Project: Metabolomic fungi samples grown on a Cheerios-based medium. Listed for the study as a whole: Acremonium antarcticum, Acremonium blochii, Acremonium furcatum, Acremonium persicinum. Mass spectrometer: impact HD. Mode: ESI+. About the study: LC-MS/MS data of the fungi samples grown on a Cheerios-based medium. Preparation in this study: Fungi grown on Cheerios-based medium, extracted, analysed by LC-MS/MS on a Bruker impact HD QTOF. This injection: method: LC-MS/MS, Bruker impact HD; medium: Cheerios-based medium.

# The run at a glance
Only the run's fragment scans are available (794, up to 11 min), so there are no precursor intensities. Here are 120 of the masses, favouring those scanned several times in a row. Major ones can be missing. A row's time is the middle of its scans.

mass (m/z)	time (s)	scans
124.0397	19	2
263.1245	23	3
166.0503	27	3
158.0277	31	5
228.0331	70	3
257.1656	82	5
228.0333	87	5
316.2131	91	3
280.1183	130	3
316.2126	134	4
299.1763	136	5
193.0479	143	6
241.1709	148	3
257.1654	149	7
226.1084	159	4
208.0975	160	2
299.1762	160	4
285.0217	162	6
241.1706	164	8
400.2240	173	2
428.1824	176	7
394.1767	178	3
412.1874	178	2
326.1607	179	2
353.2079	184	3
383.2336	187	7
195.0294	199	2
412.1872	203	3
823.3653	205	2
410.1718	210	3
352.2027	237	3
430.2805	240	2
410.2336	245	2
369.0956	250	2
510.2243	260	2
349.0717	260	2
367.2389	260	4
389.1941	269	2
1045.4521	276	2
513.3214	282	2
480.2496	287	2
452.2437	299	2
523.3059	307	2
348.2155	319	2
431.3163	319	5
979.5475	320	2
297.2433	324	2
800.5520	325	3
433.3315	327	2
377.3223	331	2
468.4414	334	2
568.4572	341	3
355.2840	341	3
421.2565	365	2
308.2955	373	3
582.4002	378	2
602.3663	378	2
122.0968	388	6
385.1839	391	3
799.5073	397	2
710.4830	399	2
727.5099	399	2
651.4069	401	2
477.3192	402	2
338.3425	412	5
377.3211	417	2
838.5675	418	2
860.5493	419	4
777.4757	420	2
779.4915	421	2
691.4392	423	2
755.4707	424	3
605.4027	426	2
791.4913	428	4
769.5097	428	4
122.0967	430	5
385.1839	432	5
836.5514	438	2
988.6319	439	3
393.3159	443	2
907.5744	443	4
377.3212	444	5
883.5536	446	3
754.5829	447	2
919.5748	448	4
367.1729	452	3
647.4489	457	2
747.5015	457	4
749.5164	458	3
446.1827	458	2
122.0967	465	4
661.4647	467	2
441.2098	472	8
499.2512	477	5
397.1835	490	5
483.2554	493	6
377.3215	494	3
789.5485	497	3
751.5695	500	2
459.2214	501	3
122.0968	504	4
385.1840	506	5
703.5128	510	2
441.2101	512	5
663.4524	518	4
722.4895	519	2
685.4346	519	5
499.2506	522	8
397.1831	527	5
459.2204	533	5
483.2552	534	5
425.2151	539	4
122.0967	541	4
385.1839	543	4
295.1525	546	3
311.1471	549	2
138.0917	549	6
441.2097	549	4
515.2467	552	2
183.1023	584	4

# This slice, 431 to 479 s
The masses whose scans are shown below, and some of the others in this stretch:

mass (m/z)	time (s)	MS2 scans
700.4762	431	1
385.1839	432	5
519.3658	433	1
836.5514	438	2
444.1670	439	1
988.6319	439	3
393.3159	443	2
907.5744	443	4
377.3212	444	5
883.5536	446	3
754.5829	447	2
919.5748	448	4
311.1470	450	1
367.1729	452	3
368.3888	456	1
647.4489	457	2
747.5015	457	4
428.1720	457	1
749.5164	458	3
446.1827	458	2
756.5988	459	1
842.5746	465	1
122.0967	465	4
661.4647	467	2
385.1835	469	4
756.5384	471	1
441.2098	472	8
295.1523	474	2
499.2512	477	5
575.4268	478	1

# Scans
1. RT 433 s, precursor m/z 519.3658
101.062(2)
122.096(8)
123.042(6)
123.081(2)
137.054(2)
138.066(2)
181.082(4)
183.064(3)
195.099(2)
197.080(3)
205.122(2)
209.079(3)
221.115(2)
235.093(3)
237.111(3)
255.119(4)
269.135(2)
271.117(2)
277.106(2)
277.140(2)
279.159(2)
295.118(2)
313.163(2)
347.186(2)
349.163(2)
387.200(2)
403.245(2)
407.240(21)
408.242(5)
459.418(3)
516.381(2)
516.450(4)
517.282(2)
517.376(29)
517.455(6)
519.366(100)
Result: Small ions: 138.066 C6H8N3O+.

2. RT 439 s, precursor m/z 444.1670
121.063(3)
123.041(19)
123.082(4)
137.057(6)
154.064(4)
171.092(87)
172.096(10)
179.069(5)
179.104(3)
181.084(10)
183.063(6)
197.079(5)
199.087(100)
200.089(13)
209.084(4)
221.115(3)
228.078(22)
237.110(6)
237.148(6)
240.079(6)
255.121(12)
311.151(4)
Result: Likely formula C24H21N5O4 ([M+H]+, ion C24H22N5O4+). Confidence 0.89. Likely class: Diazanaphthalenes.
Annotated peaks: 123.041 C2H7N2O4+; 171.092 C11H11N2+; 181.084 C8H11N3O2+•; 199.087 C12H11N2O+; 228.078 C12H10N3O2+; 240.079 C13H10N3O2+

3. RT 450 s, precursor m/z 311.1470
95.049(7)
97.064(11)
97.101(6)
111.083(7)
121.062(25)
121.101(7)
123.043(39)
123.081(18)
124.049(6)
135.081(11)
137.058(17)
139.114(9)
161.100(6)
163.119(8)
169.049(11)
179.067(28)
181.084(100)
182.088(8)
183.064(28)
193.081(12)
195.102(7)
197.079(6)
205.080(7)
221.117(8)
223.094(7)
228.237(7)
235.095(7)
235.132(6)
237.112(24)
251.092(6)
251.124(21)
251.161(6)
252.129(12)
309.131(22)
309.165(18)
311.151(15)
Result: Best ion formula, uncertain: C14H24NaO6+. The call may need more than this one scan. Confidence 0.68.
Annotated peaks: 95.049 C6H7O+; 97.101 C7H13+; 121.101 C9H13+; 123.043 C5H8NaO2+; 135.081 C9H11O+; 137.058 C6H10NaO2+; 169.049 C6H10NaO4+; 181.084 C8H14NaO3+; 183.064 C7H12NaO4+; 195.102 C11H15O3+; 197.079 C8H14NaO4+; 223.094 C10H16NaO4+ (loss of C4H8O2); 235.095 C11H16NaO4+ (loss of C3H8O2); 235.132 C12H20NaO3+ (loss of C2H4O3); 237.112 C11H18NaO4+ (loss of C3H6O2); 311.151 C14H24NaO6+ (precursor)

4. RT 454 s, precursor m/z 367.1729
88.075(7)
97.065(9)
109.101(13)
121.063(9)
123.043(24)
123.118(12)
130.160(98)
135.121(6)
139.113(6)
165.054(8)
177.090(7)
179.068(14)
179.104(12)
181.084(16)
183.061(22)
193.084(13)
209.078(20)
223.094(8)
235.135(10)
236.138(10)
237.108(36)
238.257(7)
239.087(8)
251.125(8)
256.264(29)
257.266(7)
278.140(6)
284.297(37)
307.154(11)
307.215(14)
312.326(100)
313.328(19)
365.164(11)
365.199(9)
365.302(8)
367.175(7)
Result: Best ion formula, uncertain: C17H28NaO7+. This scan alone may not settle the call. Much of the strong signal is not assigned to this ion.

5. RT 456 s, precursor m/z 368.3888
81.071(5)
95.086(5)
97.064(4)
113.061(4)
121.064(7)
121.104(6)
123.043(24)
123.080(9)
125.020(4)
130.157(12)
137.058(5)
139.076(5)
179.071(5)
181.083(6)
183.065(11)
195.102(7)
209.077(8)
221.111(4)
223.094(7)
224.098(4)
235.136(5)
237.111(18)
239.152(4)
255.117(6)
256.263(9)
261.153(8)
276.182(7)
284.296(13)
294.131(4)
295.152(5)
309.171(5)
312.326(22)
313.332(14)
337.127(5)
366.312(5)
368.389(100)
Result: Best ion formula, uncertain: C24H50NO+. This scan alone may not settle the call.

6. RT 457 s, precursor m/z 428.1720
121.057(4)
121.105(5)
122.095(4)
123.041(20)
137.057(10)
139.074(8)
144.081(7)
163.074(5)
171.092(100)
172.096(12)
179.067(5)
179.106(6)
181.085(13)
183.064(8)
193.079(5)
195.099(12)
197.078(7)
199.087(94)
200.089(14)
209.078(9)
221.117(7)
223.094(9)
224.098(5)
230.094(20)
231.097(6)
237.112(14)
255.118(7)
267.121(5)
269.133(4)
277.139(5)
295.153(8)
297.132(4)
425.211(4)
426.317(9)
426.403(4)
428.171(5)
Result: Likely formula C24H21N5O3 ([M+H]+, ion C24H22N5O3+). Confidence 0.90.
Annotated peaks: 144.081 C10H10N+; 171.092 C11H11N2+; 181.085 C8H11N3O2+•; 199.087 C12H11N2O+; 230.094 C12H12N3O2+; 237.112 C11H15N3O3+•; 255.118 C20H15+; 269.133 C21H17+; 428.171 C24H22N5O3+ (precursor)

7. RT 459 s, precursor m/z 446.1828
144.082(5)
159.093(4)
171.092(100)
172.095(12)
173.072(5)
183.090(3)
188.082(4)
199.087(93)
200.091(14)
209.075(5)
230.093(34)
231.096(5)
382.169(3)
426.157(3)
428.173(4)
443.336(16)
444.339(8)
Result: Likely formula C24H23N5O4 ([M+H]+, ion C24H24N5O4+). Confidence 0.92.
Annotated peaks: 144.082 C10H10N+; 171.092 C11H11N2+; 173.072 C10H9N2O+; 199.087 C12H11N2O+; 230.093 C12H12N3O2+; 428.173 C24H22N5O3+ (loss of H2O)

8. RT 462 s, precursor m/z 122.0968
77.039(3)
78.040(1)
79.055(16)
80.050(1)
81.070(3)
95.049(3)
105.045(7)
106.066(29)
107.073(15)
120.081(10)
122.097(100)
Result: Composition C8H12N+; not identified further. Confidence 0.92.
Annotated peaks: 77.039 C6H5+ (loss of C2H7N); 79.055 C6H7+ (loss of C2H5N); 80.050 C5H6N+ (loss of C3H6); 81.070 C6H9+ (loss of C2H3N); 106.066 C7H8N+ (loss of CH4); 107.073 C7H9N+•; 122.097 C8H12N+ (precursor)

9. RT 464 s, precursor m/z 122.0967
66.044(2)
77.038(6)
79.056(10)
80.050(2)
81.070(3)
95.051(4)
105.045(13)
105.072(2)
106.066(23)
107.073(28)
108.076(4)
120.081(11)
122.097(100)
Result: Likely formula C8H11N ([M+H]+, ion C8H12N+). Confidence 1.00.
Annotated peaks: 77.038 C6H5+ (loss of C2H7N); 80.050 C5H6N+ (loss of C3H6); 81.070 C6H9+ (loss of C2H3N); 106.066 C7H8N+ (loss of CH4); 107.073 C7H9N+•; 122.097 C8H12N+ (precursor)
Possible structures for C8H11N [M+H]+ (probability): 2,4,6-Trimethylpyridine, Cc1cc(C)nc(C)c1, p=38%; 2,3,6-trimethylpyridine, Cc1ccc(C)c(C)n1, p=4%; not listed, p=58%

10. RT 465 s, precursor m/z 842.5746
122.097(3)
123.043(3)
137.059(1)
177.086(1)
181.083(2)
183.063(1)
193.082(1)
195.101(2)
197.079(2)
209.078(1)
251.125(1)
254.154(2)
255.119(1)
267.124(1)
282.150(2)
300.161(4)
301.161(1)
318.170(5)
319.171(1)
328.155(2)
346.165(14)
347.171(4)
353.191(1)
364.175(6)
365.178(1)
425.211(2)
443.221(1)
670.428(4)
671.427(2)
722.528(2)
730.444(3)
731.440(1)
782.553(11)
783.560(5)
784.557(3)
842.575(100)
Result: Losses from the precursor: C2H4O2 to 782.553. Small ions: 122.097 C8H12N+.

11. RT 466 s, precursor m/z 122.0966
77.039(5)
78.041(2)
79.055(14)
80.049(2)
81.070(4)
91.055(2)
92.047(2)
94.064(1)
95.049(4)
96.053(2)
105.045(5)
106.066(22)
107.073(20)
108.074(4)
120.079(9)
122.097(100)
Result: Likely formula C8H11N ([M+H]+, ion C8H12N+). Confidence 0.89.
Annotated peaks: 77.039 C6H5+ (loss of C2H7N); 79.055 C6H7+ (loss of C2H5N); 80.049 C5H6N+ (loss of C3H6); 81.070 C6H9+ (loss of C2H3N); 91.055 C7H7+ (loss of CH5N); 106.066 C7H8N+ (loss of CH4); 107.073 C7H9N+•; 122.097 C8H12N+ (precursor)
Possible structures for C8H11N [M+H]+ (probability): 2,4,6-Trimethylpyridine, Cc1cc(C)nc(C)c1, p=21%; 3,5-Xylidine, Cc1cc(C)cc(N)c1, p=4%; 2,3-Xylidine, Cc1cccc(N)c1C, p=3%; 2,4-Dimethylaniline, Cc1ccc(N)c(C)c1, p=3%; not listed, p=69%

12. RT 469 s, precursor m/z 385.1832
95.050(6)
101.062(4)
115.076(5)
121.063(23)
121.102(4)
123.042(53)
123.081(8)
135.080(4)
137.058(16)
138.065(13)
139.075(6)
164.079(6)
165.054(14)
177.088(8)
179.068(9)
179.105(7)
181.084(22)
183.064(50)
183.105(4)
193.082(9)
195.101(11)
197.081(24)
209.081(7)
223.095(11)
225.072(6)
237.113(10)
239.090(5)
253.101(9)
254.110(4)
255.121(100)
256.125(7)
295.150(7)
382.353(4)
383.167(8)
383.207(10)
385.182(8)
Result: Best ion formula, uncertain: C17H30NaO8+. Confidence 0.60.
Annotated peaks: 95.050 C6H7O+; 115.076 C6H11O2+; 121.063 C6H10NaO+; 121.102 C9H13+; 123.042 C5H8NaO2+; 135.080 C9H11O+; 137.058 C6H10NaO2+; 139.075 C8H11O2+; 179.068 C8H12NaO3+; 179.105 C9H16NaO2+; 181.084 C8H14NaO3+; 183.064 C7H12NaO4+; 197.081 C10H13O4+; 209.081 C11H13O4+; 223.095 C10H16NaO4+; 239.090 C10H16NaO5+; 255.121 C11H20NaO5+; 385.182 C17H30NaO8+ (precursor)

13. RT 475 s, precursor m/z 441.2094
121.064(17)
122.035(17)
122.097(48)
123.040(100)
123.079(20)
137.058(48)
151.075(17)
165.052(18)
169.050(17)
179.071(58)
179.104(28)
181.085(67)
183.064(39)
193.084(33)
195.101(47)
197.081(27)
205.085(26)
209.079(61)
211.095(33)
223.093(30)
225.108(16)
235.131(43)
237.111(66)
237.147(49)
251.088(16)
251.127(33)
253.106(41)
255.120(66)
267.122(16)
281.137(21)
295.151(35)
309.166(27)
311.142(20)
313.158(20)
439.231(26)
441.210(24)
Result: Likely formula C20H34O9 ([M+Na]+, ion C20H34NaO9+). This scan alone may not settle the call. Confidence 0.80.
Annotated peaks: 121.064 C6H10NaO+; 137.058 C6H10NaO2+; 169.050 C8H9O4+; 179.071 C10H11O3+; 181.085 C8H14NaO3+; 183.064 C7H12NaO4+; 193.084 C9H14NaO3+; 195.101 C9H16NaO3+; 197.081 C10H13O4+; 209.079 C9H14NaO4+; 211.095 C9H16NaO4+; 235.131 C12H20NaO3+; 237.111 C11H18NaO4+; 237.147 C12H22NaO3+; 251.127 C12H20NaO4+; 253.106 C11H18NaO5+; 255.120 C11H20NaO5+; 267.122 C12H20NaO5+; 281.137 C13H22NaO5+; 441.210 C20H34NaO9+ (precursor)

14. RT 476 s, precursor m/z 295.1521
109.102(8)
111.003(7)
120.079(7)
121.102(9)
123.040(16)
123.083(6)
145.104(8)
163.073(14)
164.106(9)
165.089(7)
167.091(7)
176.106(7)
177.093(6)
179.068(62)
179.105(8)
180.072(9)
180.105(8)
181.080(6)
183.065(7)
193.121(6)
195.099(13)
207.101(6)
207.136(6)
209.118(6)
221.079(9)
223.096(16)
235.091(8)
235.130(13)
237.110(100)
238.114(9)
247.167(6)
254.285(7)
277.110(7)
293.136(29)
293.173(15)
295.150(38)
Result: Likely formula C14H24O5 ([M+Na]+, ion C14H24NaO5+). This scan alone may not settle the call. Confidence 0.71.
Annotated peaks: 109.102 C8H13+; 121.102 C9H13+; 163.073 C8H12NaO2+; 165.089 C8H14NaO2+; 167.091 C6H15O5+; 179.068 C8H12NaO3+; 179.105 C9H16NaO2+; 183.065 C9H11O4+; 193.121 C10H18NaO2+; 195.099 C9H16NaO3+; 207.136 C11H20NaO2+ (loss of C3H4O3); 209.118 C12H17O3+; 221.079 C10H14NaO4+ (loss of C4H10O); 237.110 C11H18NaO4+ (loss of C3H6O); 295.150 C14H24NaO5+ (precursor)

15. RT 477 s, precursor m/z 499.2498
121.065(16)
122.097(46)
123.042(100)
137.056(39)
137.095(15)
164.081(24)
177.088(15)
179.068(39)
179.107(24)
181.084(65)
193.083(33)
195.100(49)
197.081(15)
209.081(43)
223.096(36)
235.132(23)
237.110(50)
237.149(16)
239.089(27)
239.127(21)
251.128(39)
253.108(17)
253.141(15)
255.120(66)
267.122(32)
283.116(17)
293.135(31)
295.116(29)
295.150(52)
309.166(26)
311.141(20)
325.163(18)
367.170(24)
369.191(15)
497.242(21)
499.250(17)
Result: Small ions: 122.097 C8H12N+, 121.065 C8H9O+.

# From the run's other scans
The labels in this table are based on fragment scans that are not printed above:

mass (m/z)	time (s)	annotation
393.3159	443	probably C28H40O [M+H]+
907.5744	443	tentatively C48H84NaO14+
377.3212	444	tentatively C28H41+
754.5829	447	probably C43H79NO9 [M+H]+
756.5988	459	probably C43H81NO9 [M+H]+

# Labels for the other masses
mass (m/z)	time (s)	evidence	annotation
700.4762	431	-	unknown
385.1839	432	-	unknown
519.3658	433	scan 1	unknown
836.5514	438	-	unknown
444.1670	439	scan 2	probably C24H21N5O4 [M+H]+
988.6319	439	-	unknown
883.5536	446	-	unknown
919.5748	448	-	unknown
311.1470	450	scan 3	tentatively C14H24NaO6+
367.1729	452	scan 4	tentatively C17H28NaO7+ (the spectrum may be mixed)
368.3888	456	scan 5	tentatively C24H50NO+
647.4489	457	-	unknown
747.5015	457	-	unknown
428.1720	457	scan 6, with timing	probably [M+H-H2O]+ of the molecule that gives 446.1827 (C24H23N5O4)
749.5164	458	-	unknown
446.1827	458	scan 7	probably C24H23N5O4 [M+H]+
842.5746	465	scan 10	unknown
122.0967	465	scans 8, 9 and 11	probably C8H11N [M+H]+
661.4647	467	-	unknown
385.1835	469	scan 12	tentatively C17H30NaO8+
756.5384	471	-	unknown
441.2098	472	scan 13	probably C20H34O9 [M+Na]+
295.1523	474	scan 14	probably C14H24O5 [M+Na]+
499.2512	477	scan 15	unknown
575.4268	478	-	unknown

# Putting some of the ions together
- At 458 s, 2 masses probably come from one molecule, C24H23N5O4: 446.1827 [M+H]+ and 428.1720 [M+H-H2O]+.